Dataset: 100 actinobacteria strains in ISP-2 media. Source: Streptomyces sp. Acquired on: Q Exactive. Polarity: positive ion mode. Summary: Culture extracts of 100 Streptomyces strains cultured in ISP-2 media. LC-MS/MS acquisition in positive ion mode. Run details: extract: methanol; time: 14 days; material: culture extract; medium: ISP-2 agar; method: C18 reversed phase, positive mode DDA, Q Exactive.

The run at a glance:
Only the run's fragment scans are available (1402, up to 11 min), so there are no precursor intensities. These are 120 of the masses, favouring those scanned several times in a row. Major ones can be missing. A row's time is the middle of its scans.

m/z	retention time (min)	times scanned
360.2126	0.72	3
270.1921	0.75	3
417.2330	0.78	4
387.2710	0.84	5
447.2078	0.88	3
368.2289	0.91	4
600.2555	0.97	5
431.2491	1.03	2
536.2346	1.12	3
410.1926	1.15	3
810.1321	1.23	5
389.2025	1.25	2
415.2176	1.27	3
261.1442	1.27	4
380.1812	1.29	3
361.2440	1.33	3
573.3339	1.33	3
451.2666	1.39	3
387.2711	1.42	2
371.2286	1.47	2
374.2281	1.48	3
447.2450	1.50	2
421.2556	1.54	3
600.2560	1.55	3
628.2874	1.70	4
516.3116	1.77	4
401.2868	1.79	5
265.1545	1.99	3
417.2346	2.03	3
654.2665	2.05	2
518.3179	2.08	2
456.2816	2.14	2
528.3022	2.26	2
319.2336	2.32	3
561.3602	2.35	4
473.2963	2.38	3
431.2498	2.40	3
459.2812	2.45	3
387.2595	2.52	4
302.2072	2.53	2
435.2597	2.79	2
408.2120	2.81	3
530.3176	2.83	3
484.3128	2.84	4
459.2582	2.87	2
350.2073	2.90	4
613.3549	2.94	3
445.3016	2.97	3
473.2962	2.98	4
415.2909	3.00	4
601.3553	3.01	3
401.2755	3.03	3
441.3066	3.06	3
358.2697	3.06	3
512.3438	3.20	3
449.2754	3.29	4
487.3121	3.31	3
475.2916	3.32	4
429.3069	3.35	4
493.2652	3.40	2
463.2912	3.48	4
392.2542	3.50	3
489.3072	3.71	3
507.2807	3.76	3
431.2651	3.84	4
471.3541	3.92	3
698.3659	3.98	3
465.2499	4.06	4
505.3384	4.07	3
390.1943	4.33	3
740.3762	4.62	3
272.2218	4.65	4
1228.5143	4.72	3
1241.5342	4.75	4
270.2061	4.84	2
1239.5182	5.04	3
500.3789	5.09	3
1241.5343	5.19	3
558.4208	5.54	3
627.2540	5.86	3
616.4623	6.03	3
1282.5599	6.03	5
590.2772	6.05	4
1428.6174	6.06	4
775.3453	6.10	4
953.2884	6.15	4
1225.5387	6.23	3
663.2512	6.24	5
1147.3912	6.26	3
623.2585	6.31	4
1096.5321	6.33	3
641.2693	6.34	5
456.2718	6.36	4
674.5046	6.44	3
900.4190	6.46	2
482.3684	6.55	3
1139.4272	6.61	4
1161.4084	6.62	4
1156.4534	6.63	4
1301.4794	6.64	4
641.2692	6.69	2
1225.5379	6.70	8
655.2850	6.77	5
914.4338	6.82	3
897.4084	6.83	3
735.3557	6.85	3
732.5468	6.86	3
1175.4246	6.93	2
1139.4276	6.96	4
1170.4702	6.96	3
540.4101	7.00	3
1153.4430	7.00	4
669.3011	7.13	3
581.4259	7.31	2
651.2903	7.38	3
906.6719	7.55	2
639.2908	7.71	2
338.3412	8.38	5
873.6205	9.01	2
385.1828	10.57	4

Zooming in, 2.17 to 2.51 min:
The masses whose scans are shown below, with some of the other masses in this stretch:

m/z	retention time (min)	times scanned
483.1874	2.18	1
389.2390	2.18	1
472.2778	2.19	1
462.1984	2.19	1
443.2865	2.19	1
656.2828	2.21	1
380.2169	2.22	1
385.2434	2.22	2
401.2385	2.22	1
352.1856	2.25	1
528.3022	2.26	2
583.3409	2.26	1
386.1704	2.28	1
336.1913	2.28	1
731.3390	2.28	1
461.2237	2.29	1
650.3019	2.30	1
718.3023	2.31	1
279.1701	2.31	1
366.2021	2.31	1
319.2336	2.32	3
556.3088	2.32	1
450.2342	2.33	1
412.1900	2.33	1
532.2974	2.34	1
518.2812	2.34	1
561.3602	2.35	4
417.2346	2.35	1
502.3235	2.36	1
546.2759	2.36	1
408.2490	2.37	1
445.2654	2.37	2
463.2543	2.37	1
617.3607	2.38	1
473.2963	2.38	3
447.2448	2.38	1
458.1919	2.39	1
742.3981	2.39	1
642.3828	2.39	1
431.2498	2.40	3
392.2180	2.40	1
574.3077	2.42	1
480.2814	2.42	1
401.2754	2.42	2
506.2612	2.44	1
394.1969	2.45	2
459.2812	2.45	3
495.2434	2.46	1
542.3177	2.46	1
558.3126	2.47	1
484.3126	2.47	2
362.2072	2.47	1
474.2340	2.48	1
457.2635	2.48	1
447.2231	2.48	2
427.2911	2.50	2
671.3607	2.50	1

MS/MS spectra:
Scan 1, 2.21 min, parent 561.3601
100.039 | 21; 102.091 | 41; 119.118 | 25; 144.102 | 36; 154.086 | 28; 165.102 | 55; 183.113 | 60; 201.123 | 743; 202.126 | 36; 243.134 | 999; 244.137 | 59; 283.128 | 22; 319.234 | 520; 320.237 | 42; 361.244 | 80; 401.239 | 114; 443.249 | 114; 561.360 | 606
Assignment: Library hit: deferoxamine; C25H48N6O8; [M+H]+; CC(=O)N(O)CCCCCNC(=O)CCC(=O)N(O)CCCCCNC(=O)CCC(=O)N(O)CCCCCN. (Carboxylic acids and derivatives).
Assigned peaks:
- 100.039 C4H6NO2+
- 102.091 C5H12NO+
- 119.118 C5H15N2O+
- 144.102 C7H14NO2+
- 154.086 C8H12NO2+
- 165.102 C9H13N2O+
- 183.113 C9H15N2O2+
- 201.123 C9H17N2O3+
- 243.134 C11H19N2O4+
- 283.128 C13H19N2O5+
- 319.234 C14H31N4O4+
- 361.244 C16H33N4O5+
- 401.239 C18H33N4O6+ (C7H16N2O2 lost)
- 443.249 C20H35N4O7+ (C5H14N2O lost)
- 561.360 C25H49N6O8+ (precursor)

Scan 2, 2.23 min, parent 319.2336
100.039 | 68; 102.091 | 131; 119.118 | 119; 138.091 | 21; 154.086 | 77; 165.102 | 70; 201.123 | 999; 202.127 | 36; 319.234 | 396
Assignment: C14H31N4O4+; most likely C14H30N4O4 as [M+H]+. No structure assigned. Estimated probability 0.91.
Assigned peaks:
- 100.039 C4H6NO2+
- 102.091 C5H12NO+
- 119.118 C5H15N2O+
- 154.086 C8H12NO2+
- 165.102 C9H13N2O+
- 201.123 C9H17N2O3+ (C5H14N2O lost)
- 319.234 C14H31N4O4+ (precursor)
Structure candidates for C14H30N4O4 [M+H]+, most likely first:
- NCCCCCN(O)C(=O)CCC(=O)NCCCCCNO (in silico), p=17%
- NCCCCCN(O)C(=O)CCC(=O)N(O)CCCCCN (in silico), p=4%
- none of these, p=79%

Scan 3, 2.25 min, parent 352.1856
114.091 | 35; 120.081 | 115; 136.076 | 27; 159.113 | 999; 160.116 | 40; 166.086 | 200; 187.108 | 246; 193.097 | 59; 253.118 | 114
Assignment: [M+H]+ of C17H25N3O5; a weak lead is Val-Ser-Phe, CC(C)C(N)C(=O)NC(CO)C(=O)NC(Cc1ccccc1)C(=O)O or something close to it. Estimated probability 0.61. Class: Polypeptides.
Assigned peaks:
- 120.081 C8H10N+
- 159.113 C7H15N2O2+ (C10H11NO3 lost)
- 166.086 C9H12NO2+ (C8H14N2O3 lost)
- 187.108 C8H15N2O3+ (C9H11NO2 lost)
- 193.097 C10H13N2O2+ (C7H13NO3 lost)
- 253.118 C12H17N2O4+ (C5H9NO lost)

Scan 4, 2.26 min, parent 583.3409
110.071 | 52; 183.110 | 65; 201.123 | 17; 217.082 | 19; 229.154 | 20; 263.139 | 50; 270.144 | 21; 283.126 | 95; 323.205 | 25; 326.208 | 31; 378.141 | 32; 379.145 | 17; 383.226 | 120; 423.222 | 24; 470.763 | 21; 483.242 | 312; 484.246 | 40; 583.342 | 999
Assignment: deferoxamine, CC(=O)N(O)CCCCCNC(=O)CCC(=O)N(O)CCCCCNC(=O)CCC(=O)N(O)CCCCCN or a close isomer (C25H48N6O8, [M+Na]+). Estimated probability 0.94. Class: Fatty Acyls.
Assigned peaks:
- 110.071 C5H8N3+
- 183.110 C7H16N2NaO2+
- 201.123 C9H17N2O3+
- 229.154 C11H21N2O3+
- 263.139 C14H19N2O3+
- 270.144 C12H20N3O4+
- 483.242 C20H36N4NaO8+ (C5H12N2 lost)
- 583.342 C25H48N6NaO8+ (precursor)
Structure candidates for C25H48N6O8 [M+Na]+, most likely first:
- deferoxamine, CC(=O)N(O)CCCCCNC(=O)CCC(=O)N(O)CCCCCNC(=O)CCC(=O)N(O)CCCCCN, p=34%
- CCCC(CNC(=O)CCC(=O)N(O)CCCCCN)N(O)C(=O)CCC(=O)NCCCCCN(O)C(C)=O, p=10%
- CCC(=O)N(C(=O)N(O)CCCCCN)C(CC)CCN(O)C(=O)CCC(=O)NCCCCCN(O)C(C)=O, p=9%
- CC(=O)ONCCCCCNC(=O)CCC(=O)N(O)CCCCCNC(=O)CCC(=O)N(O)CCCCCN, p=8%
- none of these, p=39%

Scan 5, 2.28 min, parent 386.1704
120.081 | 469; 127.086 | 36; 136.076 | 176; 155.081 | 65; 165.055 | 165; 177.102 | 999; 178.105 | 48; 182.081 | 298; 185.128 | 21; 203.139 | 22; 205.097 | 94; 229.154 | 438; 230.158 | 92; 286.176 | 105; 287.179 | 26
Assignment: C20H24N3O5+; most likely C20H23N3O5 as [M+H]+. No structure assigned. Estimated probability 0.81. Class: Carboxylic acids and derivatives.
Assigned peaks:
- 120.081 C8H10N+
- 136.076 C8H10NO+
- 155.081 C7H11N2O2+
- 165.055 C9H9O3+
- 177.102 C10H13N2O+
- 182.081 C9H12NO3+
- 205.097 C11H13N2O2+ (C9H11NO3 lost)
Structure candidates for C20H23N3O5 [M+H]+, most likely first:
- Gly-Phe-Tyr, NCC(=O)NC(Cc1ccccc1)C(=O)NC(Cc1ccc(O)cc1)C(=O)O, p=29%
- Phe-Gly-Tyr, NC(Cc1ccccc1)C(=O)NCC(=O)NC(Cc1ccc(O)cc1)C(=O)O, p=21%
- NCC(=O)NC(Cc1ccccc1)C(=O)NC(Cc1cccc(O)c1)C(=O)O (in silico), p=4%
- none of these, p=46%

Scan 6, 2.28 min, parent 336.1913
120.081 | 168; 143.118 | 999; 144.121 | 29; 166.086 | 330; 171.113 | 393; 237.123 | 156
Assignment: C17H26N3O4+; most likely C17H25N3O4 as [M+H]+. No structure assigned. Estimated probability 0.98.
Assigned peaks:
- 120.081 C8H10N+
- 143.118 C7H15N2O+ (C10H11NO3 lost)
- 166.086 C9H12NO2+ (C8H14N2O2 lost)
- 171.113 C8H15N2O2+ (C9H11NO2 lost)
- 237.123 C12H17N2O3+ (C5H9NO lost)
Structure candidates for C17H25N3O4 [M+H]+, most likely first:
- Gly-Leu-Phe, CC(C)CC(NC(=O)CN)C(=O)NC(Cc1ccccc1)C(=O)O, p=18%
- Leu-Gly-Phe, CC(C)CC(N)C(=O)NCC(=O)NC(Cc1ccccc1)C(=O)O, p=5%
- Val-Ala-Phe, CC(NC(=O)C(N)C(C)C)C(=O)NC(Cc1ccccc1)C(=O)O, p=4%
- none of these, p=73%

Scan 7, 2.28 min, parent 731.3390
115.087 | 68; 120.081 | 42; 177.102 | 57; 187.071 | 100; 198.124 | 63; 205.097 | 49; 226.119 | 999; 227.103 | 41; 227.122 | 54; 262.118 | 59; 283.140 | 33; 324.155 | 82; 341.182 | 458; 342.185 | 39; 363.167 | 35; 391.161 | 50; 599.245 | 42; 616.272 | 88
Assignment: Precursor ion composition C29H55N4O15S+; no structure assigned.
Assigned peaks:
- 115.087 C5H11N2O+
- 120.081 C8H10N+
- 177.102 C10H13N2O+
- 187.071 C7H11N2O4+
- 198.124 C9H16N3O2+
- 205.097 C11H13N2O2+
- 226.119 C10H16N3O3+
- 227.103 C10H15N2O4+
- 262.118 C13H16N3O3+
- 324.155 C15H22N3O5+

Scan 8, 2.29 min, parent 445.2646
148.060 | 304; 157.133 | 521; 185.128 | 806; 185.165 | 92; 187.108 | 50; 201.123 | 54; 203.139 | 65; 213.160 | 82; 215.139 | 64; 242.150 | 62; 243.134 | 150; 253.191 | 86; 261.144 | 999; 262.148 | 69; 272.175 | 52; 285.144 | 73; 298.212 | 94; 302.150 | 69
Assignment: C20H37N4O7+; most likely C20H36N4O7 as [M+H]+. No structure assigned. Estimated probability 0.99.
Assigned peaks:
- 148.060 C5H10NO4+
- 157.133 C8H17N2O+
- 185.128 C9H17N2O2+
- 185.165 C10H21N2O+
- 187.108 C8H15N2O3+
- 201.123 C9H17N2O3+
- 203.139 C9H19N2O3+
- 213.160 C11H21N2O2+
- 215.139 C10H19N2O3+
- 242.150 C11H20N3O3+
- 243.134 C11H19N2O4+
- 253.191 C14H25N2O2+ (C6H12N2O5 lost)
- 261.144 C11H21N2O5+ (C9H16N2O2 lost)
- 285.144 C13H21N2O5+ (C7H16N2O2 lost)
- 298.212 C15H28N3O3+ (C5H9NO4 lost)

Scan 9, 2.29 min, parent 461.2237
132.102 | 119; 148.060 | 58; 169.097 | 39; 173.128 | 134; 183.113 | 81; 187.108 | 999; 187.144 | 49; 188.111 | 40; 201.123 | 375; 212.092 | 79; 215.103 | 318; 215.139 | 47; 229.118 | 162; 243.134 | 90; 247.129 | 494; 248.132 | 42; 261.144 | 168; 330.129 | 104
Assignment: C19H33N4O9+; most likely C19H32N4O9 as [M+H]+. No structure assigned. Estimated probability 0.93. Class: Polypeptides.
Assigned peaks:
- 132.102 C6H14NO2+
- 148.060 C5H10NO4+
- 173.128 C8H17N2O2+
- 183.113 C9H15N2O2+
- 187.108 C8H15N2O3+
- 187.144 C9H19N2O2+
- 201.123 C9H17N2O3+
- 212.092 C10H14NO4+
- 215.103 C9H15N2O4+
- 215.139 C10H19N2O3+
- 229.118 C10H17N2O4+
- 243.134 C11H19N2O4+
- 247.129 C10H19N2O5+
- 261.144 C11H21N2O5+
- 330.129 C13H20N3O7+ (C6H13NO2 lost)

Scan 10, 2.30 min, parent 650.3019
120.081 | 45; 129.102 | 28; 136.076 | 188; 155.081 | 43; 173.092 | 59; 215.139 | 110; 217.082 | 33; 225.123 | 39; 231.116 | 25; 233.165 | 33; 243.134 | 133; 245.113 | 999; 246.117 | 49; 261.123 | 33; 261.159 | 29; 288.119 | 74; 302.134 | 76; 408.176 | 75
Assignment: C30H44N5O11+; most likely C30H43N5O11 as [M+H]+. No structure assigned. Estimated probability 0.98. Class: Polypeptides.
Assigned peaks:
- 120.081 C8H10N+
- 136.076 C8H10NO+
- 155.081 C7H11N2O2+
- 173.092 C7H13N2O3+
- 215.139 C10H19N2O3+
- 243.134 C11H19N2O4+
- 245.113 C10H17N2O5+
- 288.119 C11H18N3O6+
- 302.134 C12H20N3O6+
- 408.176 C19H26N3O7+
Structure candidates for C30H43N5O11 [M+H]+, most likely first:
- CCC(C)C(NC(=O)C(N)CCC(=O)O)C(=O)NC(Cc1ccc(O)cc1)C(=O)N1CCCC1C(=O)NC(CCC(=O)O)C(=O)O (in silico), p=9%
- CC(C)CC(NC(=O)C(N)CCC(=O)O)C(=O)NC(Cc1ccc(O)cc1)C(=O)N1CCCC1C(=O)NC(CCC(=O)O)C(=O)O (in silico), p=4%
- none of these, p=87%

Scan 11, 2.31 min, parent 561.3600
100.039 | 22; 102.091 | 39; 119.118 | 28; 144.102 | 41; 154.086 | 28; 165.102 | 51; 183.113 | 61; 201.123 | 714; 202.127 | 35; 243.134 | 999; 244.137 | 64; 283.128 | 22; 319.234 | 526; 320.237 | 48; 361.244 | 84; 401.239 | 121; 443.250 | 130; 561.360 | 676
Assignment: Putatively deferoxamine (C25H48N6O8, [M+H]+): C(CCCCNC(=O)CCC(=O)N(O)CCCCCN)N(O)C(=O)CCC(=O)NCCCCCN(O)C(C)=O. Belongs to Organic acids and derivatives > Carboxylic acids and derivatives.
Assigned peaks:
- 100.039 C4H6NO2+
- 102.091 C5H12NO+
- 119.118 C5H15N2O+
- 144.102 C7H14NO2+
- 154.086 C8H12NO2+
- 165.102 C9H13N2O+
- 183.113 C9H15N2O2+
- 201.123 C9H17N2O3+
- 243.134 C11H19N2O4+
- 283.128 C13H19N2O5+
- 319.234 C14H31N4O4+
- 361.244 C16H33N4O5+
- 401.239 C18H33N4O6+ (C7H16N2O2 lost)
- 443.250 C20H35N4O7+ (C5H14N2O lost)
- 561.360 C25H49N6O8+ (precursor)

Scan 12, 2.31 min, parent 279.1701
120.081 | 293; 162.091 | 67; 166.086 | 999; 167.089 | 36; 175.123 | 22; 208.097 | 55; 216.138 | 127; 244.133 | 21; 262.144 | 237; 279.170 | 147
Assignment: Composition C15H23N2O3+; not identified further. Estimated probability 0.97. Class: Carboxylic acids and derivatives.
Assigned peaks:
- 120.081 C8H10N+ (C7H13NO3 lost)
- 162.091 C10H12NO+ (C5H11NO2 lost)
- 166.086 C9H12NO2+ (C6H11NO lost)
- 208.097 C11H14NO3+ (C4H9N lost)
- 216.138 C14H18NO+ (CH5NO2 lost)
- 262.144 C15H20NO3+ (NH3 lost)
- 279.170 C15H23N2O3+ (precursor)

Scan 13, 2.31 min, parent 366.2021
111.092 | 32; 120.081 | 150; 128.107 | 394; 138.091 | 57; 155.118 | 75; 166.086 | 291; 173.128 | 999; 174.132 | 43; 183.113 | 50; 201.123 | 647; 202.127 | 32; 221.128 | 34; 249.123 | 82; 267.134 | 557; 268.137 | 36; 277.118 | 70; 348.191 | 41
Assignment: C18H28N3O5+; most likely C18H27N3O5 as [M+H]+. No structure assigned. Estimated probability 0.99. Class: Polypeptides.
Assigned peaks:
- 120.081 C8H10N+
- 128.107 C7H14NO+
- 138.091 C8H12NO+
- 155.118 C8H15N2O+
- 166.086 C9H12NO2+
- 173.128 C8H17N2O2+ (C10H11NO3 lost)
- 183.113 C9H15N2O2+ (C9H13NO3 lost)
- 201.123 C9H17N2O3+ (C9H11NO2 lost)
- 249.123 C13H17N2O3+ (C5H11NO2 lost)
- 267.134 C13H19N2O4+ (C5H9NO lost)
- 277.118 C14H17N2O4+ (C4H11NO lost)
- 348.191 C18H26N3O4+ (H2O lost)
Structure candidates for C18H27N3O5 [M+H]+, most likely first:
- Val-Thr-Phe, CC(C)C(N)C(=O)NC(C(=O)NC(Cc1ccccc1)C(=O)O)C(C)O, p=44%
- none of these, p=56%

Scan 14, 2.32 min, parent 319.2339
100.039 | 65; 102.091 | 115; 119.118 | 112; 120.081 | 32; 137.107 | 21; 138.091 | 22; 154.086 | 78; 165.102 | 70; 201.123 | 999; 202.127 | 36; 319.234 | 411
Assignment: C14H31N4O4+; most likely C14H30N4O4 as [M+H]+. No structure assigned. Estimated probability 0.91.
Assigned peaks:
- 100.039 C4H6NO2+
- 102.091 C5H12NO+
- 119.118 C5H15N2O+
- 154.086 C8H12NO2+
- 165.102 C9H13N2O+
- 201.123 C9H17N2O3+ (C5H14N2O lost)
- 319.234 C14H31N4O4+ (precursor)
Structure candidates for C14H30N4O4 [M+H]+, most likely first:
- NCCCCCN(O)C(=O)CCC(=O)NCCCCCNO (in silico), p=15%
- NCCCCCN(O)C(=O)CCC(=O)N(O)CCCCCN (in silico), p=6%
- none of these, p=79%

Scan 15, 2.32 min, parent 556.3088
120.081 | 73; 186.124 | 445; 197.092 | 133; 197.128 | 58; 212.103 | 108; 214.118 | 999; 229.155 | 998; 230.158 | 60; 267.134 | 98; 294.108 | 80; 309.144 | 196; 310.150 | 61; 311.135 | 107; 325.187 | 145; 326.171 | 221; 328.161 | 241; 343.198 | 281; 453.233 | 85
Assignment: C24H42N7O8+; most likely C24H41N7O8 as [M+H]+. No structure assigned. Estimated probability 0.99. Class: Polypeptides.
Assigned peaks:
- 120.081 C8H10N+
- 186.124 C8H16N3O2+
- 197.092 C9H13N2O3+
- 197.128 C10H17N2O2+
- 212.103 C9H14N3O3+
- 214.118 C9H16N3O3+
- 229.155 C11H21N2O3+
- 267.134 C13H19N2O4+
- 309.144 C15H21N2O5+
- 311.135 C13H19N4O5+
- 326.171 C15H24N3O5+
- 328.161 C13H22N5O5+
- 343.198 C15H27N4O5+
- 453.233 C21H33N4O7+ (C3H9N3O lost)

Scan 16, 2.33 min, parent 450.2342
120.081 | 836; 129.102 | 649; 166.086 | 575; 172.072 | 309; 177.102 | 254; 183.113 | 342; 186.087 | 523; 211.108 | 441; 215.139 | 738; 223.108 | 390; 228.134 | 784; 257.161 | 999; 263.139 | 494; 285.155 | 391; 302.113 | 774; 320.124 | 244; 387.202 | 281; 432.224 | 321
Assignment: C21H32N5O6+; most likely C21H31N5O6 as [M+H]+. No structure assigned. Estimated probability 0.98. Class: Polypeptides.
Assigned peaks:
- 120.081 C8H10N+
- 129.102 C6H13N2O+
- 166.086 C9H12NO2+
- 172.072 C6H10N3O3+
- 177.102 C10H13N2O+
- 183.113 C9H15N2O2+
- 186.087 C7H12N3O3+
- 211.108 C10H15N2O3+
- 215.139 C10H19N2O3+
- 223.108 C11H15N2O3+
- 228.134 C10H18N3O3+
- 257.161 C11H21N4O3+ (C10H11NO3 lost)
- 263.139 C14H19N2O3+ (C7H13N3O3 lost)
- 285.155 C12H21N4O4+ (C9H11NO2 lost)
- 302.113 C15H16N3O4+ (C6H16N2O2 lost)
- 320.124 C15H18N3O5+ (C6H14N2O lost)
- 387.202 C20H27N4O4+ (CH5NO2 lost)
- 432.224 C21H30N5O5+ (H2O lost)
Structure candidates for C21H31N5O6 [M+H]+, most likely first:
- CC(C)CC(N)C(=O)NC(CC(N)=O)C(=O)NCC(=O)NC(Cc1ccccc1)C(=O)O (in silico), p=19%
- CCC(C)C(N)C(=O)NC(CC(N)=O)C(=O)NCC(=O)NC(Cc1ccccc1)C(=O)O (in silico), p=4%
- none of these, p=77%

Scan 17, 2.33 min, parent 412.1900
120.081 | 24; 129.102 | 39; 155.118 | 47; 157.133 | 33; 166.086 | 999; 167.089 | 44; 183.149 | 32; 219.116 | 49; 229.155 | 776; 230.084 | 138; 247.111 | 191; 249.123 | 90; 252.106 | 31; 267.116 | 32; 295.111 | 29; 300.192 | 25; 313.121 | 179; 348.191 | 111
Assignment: C19H30N3O5S+; most likely C19H29N3O5S as [M+H]+. No structure assigned. Estimated probability 0.94. Class: Polypeptides.
Assigned peaks:
- 155.118 C8H15N2O+
- 166.086 C9H12NO2+
- 229.155 C11H21N2O3+ (C8H9NO2S lost)
- 230.084 C10H16NO3S+ (C9H14N2O2 lost)
- 249.123 C13H17N2O3+ (C6H13NO2S lost)
- 313.121 C14H21N2O4S+ (C5H9NO lost)
- 348.191 C18H26N3O4+ (CH4OS lost)
Structure candidates for C19H29N3O5S [M+H]+, most likely first:
- CC(C)C(N)C(=O)NC(CCS(C)=O)C(=O)NC(Cc1ccccc1)C(=O)O (in silico), p=10%
- none of these, p=90%

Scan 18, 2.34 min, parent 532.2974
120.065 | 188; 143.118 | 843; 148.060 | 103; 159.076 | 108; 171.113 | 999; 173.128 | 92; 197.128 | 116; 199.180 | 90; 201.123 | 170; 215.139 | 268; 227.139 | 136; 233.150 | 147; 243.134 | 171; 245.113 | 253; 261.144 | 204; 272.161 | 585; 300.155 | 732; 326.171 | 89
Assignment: C23H42N5O9+; most likely C23H41N5O9 as [M+H]+. No structure assigned. Estimated probability 0.94.
Assigned peaks:
- 120.065 C4H10NO3+
- 143.118 C7H15N2O+
- 148.060 C5H10NO4+
- 159.076 C6H11N2O3+
- 171.113 C8H15N2O2+
- 173.128 C8H17N2O2+
- 197.128 C10H17N2O2+
- 199.180 C11H23N2O+
- 201.123 C9H17N2O3+
- 215.139 C10H19N2O3+
- 227.139 C11H19N2O3+
- 233.150 C10H21N2O4+
- 243.134 C11H19N2O4+
- 245.113 C10H17N2O5+
- 261.144 C11H21N2O5+
- 272.161 C12H22N3O4+
- 300.155 C13H22N3O5+
- 326.171 C15H24N3O5+

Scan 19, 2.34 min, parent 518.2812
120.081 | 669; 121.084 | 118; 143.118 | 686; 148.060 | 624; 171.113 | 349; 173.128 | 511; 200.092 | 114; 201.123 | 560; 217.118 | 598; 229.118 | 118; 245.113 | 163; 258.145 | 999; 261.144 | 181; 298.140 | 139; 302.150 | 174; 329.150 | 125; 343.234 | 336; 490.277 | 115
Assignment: Best ion formula, uncertain: C22H40N5O9+. Estimated probability 0.53.
Assigned peaks:
- 120.081 C8H10N+
- 143.118 C7H15N2O+
- 148.060 C5H10NO4+
- 171.113 C8H15N2O2+
- 173.128 C8H17N2O2+
- 200.092 C9H14NO4+
- 201.123 C9H17N2O3+
- 217.118 C9H17N2O4+
- 229.118 C10H17N2O4+
- 245.113 C10H17N2O5+
- 258.145 C11H20N3O4+
- 261.144 C11H21N2O5+
- 298.140 C13H20N3O5+
- 343.234 C16H31N4O4+ (C6H9NO5 lost)

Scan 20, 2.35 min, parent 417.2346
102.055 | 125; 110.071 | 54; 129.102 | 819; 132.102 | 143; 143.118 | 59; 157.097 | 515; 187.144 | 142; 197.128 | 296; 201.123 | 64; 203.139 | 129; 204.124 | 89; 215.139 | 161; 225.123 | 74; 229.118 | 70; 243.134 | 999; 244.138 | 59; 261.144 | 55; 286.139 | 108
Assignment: Best ion formula, uncertain: C18H33N4O7+. Estimated probability 0.56.
Assigned peaks:
- 102.055 C4H8NO2+
- 110.071 C5H8N3+
- 129.102 C6H13N2O+
- 132.102 C6H14NO2+
- 143.118 C7H15N2O+
- 157.097 C7H13N2O2+
- 187.144 C9H19N2O2+
- 197.128 C10H17N2O2+
- 201.123 C9H17N2O3+
- 203.139 C9H19N2O3+
- 215.139 C10H19N2O3+
- 225.123 C11H17N2O3+ (C7H16N2O4 lost)
- 229.118 C10H17N2O4+ (C8H16N2O3 lost)
- 243.134 C11H19N2O4+ (C7H14N2O3 lost)
- 261.144 C11H21N2O5+ (C7H12N2O2 lost)
- 286.139 C12H20N3O5+ (C6H13NO2 lost)

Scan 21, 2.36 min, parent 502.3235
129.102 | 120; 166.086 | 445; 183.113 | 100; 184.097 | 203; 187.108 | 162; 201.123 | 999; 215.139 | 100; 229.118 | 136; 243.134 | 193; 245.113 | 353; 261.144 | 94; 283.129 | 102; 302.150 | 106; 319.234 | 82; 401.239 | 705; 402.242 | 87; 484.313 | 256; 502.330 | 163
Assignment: [M+H]+ of C23H43N5O7; a weak lead is NCCCCCN(O)C(=O)CCC(=O)NCCCCCN(O)C(=O)CCC(=O)NCCCCC=O or something close to it. Estimated probability 0.52.
Assigned peaks:
- 129.102 C6H13N2O+
- 166.086 C9H12NO2+
- 183.113 C9H15N2O2+
- 184.097 C9H14NO3+
- 187.108 C8H15N2O3+
- 201.123 C9H17N2O3+
- 215.139 C10H19N2O3+
- 229.118 C10H17N2O4+
- 243.134 C11H19N2O4+
- 245.113 C10H17N2O5+
- 261.144 C11H21N2O5+
- 283.129 C13H19N2O5+
- 319.234 C14H31N4O4+ (C9H13NO3 lost)
- 401.239 C18H33N4O6+ (C5H11NO lost)
- 484.313 C23H42N5O6+ (H2O lost)
- 502.330 C23H44N5O7+ (precursor)
Structure candidates for C23H43N5O7 [M+H]+, most likely first:
- NCCCCCN(O)C(=O)CCC(=O)NCCCCCN(O)C(=O)CCC(=O)NCCCCC=O, p=29%
- none of these, p=71%

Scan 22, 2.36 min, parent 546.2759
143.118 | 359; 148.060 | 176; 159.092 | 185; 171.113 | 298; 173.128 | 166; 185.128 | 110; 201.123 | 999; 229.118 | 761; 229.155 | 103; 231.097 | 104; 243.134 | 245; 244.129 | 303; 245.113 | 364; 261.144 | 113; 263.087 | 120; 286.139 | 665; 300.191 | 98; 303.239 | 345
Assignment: C23H40N5O10+; most likely C23H39N5O10 as [M+H]+. No structure assigned. This scan alone may not settle the call. Estimated probability 0.77.
Assigned peaks:
- 143.118 C7H15N2O+
- 148.060 C5H10NO4+
- 159.092 C10H11N2+
- 171.113 C8H15N2O2+
- 173.128 C8H17N2O2+
- 185.128 C9H17N2O2+
- 201.123 C9H17N2O3+
- 229.118 C10H17N2O4+
- 229.155 C11H21N2O3+
- 231.097 C9H15N2O5+
- 243.134 C11H19N2O4+
- 244.129 C10H18N3O4+
- 245.113 C10H17N2O5+
- 261.144 C11H21N2O5+
- 263.087 C9H15N2O7+
- 286.139 C12H20N3O5+
- 300.191 C14H26N3O4+
- 303.239 C14H31N4O3+

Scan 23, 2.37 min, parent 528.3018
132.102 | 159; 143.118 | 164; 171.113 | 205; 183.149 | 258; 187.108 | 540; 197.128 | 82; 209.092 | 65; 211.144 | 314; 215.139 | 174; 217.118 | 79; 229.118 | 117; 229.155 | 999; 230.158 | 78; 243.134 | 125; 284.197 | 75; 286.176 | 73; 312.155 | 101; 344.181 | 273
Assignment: C24H42N5O8+; most likely C24H41N5O8 as [M+H]+. No structure assigned. Estimated probability 0.82.
Assigned peaks:
- 132.102 C6H14NO2+
- 143.118 C7H15N2O+
- 171.113 C8H15N2O2+
- 183.149 C10H19N2O+
- 187.108 C8H15N2O3+
- 197.128 C10H17N2O2+
- 209.092 C10H13N2O3+
- 211.144 C11H19N2O2+
- 215.139 C10H19N2O3+
- 217.118 C9H17N2O4+
- 229.118 C10H17N2O4+
- 229.155 C11H21N2O3+
- 243.134 C11H19N2O4+
- 284.197 C14H26N3O3+
- 286.176 C13H24N3O4+
- 312.155 C14H22N3O5+
- 344.181 C15H26N3O6+ (C9H16N2O2 lost)

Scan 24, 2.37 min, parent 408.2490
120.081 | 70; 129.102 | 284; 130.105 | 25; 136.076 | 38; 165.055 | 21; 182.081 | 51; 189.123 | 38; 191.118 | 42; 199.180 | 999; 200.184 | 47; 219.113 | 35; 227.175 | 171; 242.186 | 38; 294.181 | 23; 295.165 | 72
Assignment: [M+H]+ of C21H33N3O5; a weak lead is Ile-Leu-Tyr, CCC(C)C(N)C(=O)NC(CC(C)C)C(=O)NC(Cc1ccc(O)cc1)C(=O)O or something close to it. Estimated probability 0.52. Class: Polypeptides.
Assigned peaks:
- 120.081 C8H10N+
- 129.102 C6H13N2O+
- 182.081 C9H12NO3+
- 191.118 C11H15N2O+
- 199.180 C11H23N2O+
- 227.175 C12H23N2O2+ (C9H11NO3 lost)
- 295.165 C15H23N2O4+ (C6H11NO lost)

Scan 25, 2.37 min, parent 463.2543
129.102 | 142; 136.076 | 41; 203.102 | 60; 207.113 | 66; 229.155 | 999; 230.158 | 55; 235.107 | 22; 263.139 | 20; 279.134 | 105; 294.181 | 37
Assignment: C23H35N4O6+; most likely C23H34N4O6 as [M+H]+. No structure assigned. Estimated probability 0.97. Class: Polypeptides.
Assigned peaks:
- 129.102 C6H13N2O+
- 136.076 C8H10NO+
- 203.102 C8H15N2O4+
- 207.113 C11H15N2O2+
- 229.155 C11H21N2O3+
- 279.134 C14H19N2O4+ (C9H16N2O2 lost)

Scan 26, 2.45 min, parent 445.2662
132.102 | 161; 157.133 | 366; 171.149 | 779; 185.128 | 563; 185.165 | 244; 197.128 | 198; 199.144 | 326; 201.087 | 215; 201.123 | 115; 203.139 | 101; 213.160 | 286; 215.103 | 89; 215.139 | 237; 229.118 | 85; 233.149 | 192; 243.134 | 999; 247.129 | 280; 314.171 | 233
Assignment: C20H37N4O7+; most likely C20H36N4O7 as [M+H]+. No structure assigned. Estimated probability 0.92. Class: Polypeptides. This scan alone may not settle the call.
Assigned peaks:
- 132.102 C6H14NO2+
- 157.133 C8H17N2O+
- 171.149 C9H19N2O+
- 185.128 C9H17N2O2+
- 185.165 C10H21N2O+
- 197.128 C10H17N2O2+
- 199.144 C10H19N2O2+
- 201.087 C8H13N2O4+
- 201.123 C9H17N2O3+
- 203.139 C9H19N2O3+
- 213.160 C11H21N2O2+
- 215.103 C9H15N2O4+
- 215.139 C10H19N2O3+
- 229.118 C10H17N2O4+
- 233.149 C10H21N2O4+
- 243.134 C11H19N2O4+
- 247.129 C10H19N2O5+ (C10H18N2O2 lost)
- 314.171 C14H24N3O5+ (C6H13NO2 lost)

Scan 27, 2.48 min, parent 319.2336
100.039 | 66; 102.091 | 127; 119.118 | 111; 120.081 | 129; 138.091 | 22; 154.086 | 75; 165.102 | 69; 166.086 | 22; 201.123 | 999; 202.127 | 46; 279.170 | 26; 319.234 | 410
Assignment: C14H31N4O4+; most likely C14H30N4O4 as [M+H]+. No structure assigned. Estimated probability 0.91.
Assigned peaks:
- 100.039 C4H6NO2+
- 102.091 C5H12NO+
- 119.118 C5H15N2O+
- 120.081 C8H10N+
- 154.086 C8H12NO2+
- 165.102 C9H13N2O+
- 201.123 C9H17N2O3+ (C5H14N2O lost)
- 319.234 C14H31N4O4+ (precursor)
Structure candidates for C14H30N4O4 [M+H]+, most likely first:
- NCCCCCN(O)C(=O)CCC(=O)NCCCCCNO (in silico), p=15%
- NCCCCCN(O)C(=O)CCC(=O)N(O)CCCCCN (in silico), p=6%
- none of these, p=79%

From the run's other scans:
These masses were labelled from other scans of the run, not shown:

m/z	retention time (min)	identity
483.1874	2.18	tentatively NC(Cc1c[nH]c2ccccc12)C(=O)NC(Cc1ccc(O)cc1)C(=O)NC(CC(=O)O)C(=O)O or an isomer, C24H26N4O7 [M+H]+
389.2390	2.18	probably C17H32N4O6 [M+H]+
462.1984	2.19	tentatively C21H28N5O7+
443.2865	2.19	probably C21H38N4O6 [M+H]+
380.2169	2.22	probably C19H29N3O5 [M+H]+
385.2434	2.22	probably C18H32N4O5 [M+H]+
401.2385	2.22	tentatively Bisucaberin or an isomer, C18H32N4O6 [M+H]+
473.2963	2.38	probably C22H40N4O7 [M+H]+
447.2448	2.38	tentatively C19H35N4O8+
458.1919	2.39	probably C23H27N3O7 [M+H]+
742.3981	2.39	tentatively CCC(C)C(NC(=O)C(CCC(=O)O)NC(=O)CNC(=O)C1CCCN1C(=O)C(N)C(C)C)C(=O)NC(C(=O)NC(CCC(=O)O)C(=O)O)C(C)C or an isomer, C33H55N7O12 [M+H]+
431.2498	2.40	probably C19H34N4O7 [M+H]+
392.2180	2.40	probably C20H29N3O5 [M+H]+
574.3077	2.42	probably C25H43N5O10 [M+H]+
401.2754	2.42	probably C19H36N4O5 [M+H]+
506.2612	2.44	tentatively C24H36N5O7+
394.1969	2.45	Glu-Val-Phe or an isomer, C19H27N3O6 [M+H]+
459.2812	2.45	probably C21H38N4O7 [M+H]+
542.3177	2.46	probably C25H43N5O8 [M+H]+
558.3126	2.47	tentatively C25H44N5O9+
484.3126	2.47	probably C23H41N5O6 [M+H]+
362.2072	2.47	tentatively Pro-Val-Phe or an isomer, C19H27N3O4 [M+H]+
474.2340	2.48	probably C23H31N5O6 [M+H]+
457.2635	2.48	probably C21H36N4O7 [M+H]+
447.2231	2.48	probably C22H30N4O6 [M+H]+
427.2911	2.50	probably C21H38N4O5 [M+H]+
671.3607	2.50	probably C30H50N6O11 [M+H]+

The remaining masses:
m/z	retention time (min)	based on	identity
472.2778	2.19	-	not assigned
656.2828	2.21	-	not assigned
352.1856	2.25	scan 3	tentatively Val-Ser-Phe or an isomer, C17H25N3O5 [M+H]+
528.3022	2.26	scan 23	probably C24H41N5O8 [M+H]+
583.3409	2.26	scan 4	deferoxamine or an isomer, C25H48N6O8 [M+Na]+
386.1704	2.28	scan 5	probably C20H23N3O5 [M+H]+
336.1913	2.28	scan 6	probably C17H25N3O4 [M+H]+
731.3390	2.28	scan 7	C29H55N4O15S+
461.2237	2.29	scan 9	probably C19H32N4O9 [M+H]+
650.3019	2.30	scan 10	probably C30H43N5O11 [M+H]+
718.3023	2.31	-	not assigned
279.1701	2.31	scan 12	C15H23N2O3+
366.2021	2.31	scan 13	probably C18H27N3O5 [M+H]+
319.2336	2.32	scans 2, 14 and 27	probably C14H30N4O4 [M+H]+
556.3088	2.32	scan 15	probably C24H41N7O8 [M+H]+
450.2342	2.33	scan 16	probably C21H31N5O6 [M+H]+
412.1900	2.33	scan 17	probably C19H29N3O5S [M+H]+
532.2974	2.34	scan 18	probably C23H41N5O9 [M+H]+
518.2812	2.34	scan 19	tentatively C22H40N5O9+
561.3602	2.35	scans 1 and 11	putatively deferoxamine, C25H48N6O8 [M+H]+
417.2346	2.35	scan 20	tentatively C18H33N4O7+
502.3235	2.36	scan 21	tentatively NCCCCCN(O)C(=O)CCC(=O)NCCCCCN(O)C(=O)CCC(=O)NCCCCC=O or an isomer, C23H43N5O7 [M+H]+
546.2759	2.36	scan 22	probably C23H39N5O10 [M+H]+
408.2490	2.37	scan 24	tentatively Ile-Leu-Tyr or an isomer, C21H33N3O5 [M+H]+
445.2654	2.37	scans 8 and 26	probably C20H36N4O7 [M+H]+
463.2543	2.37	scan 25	probably C23H34N4O6 [M+H]+
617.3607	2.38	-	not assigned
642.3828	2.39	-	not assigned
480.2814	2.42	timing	probably [M+NH4]+ of the molecule that gives 463.2543 (C23H34N4O6)
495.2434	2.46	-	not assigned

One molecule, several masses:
- At 2.37 min, 2 masses probably come from one molecule, C23H34N4O6: 463.2543 [M+H]+ and 480.2814 [M+NH4]+.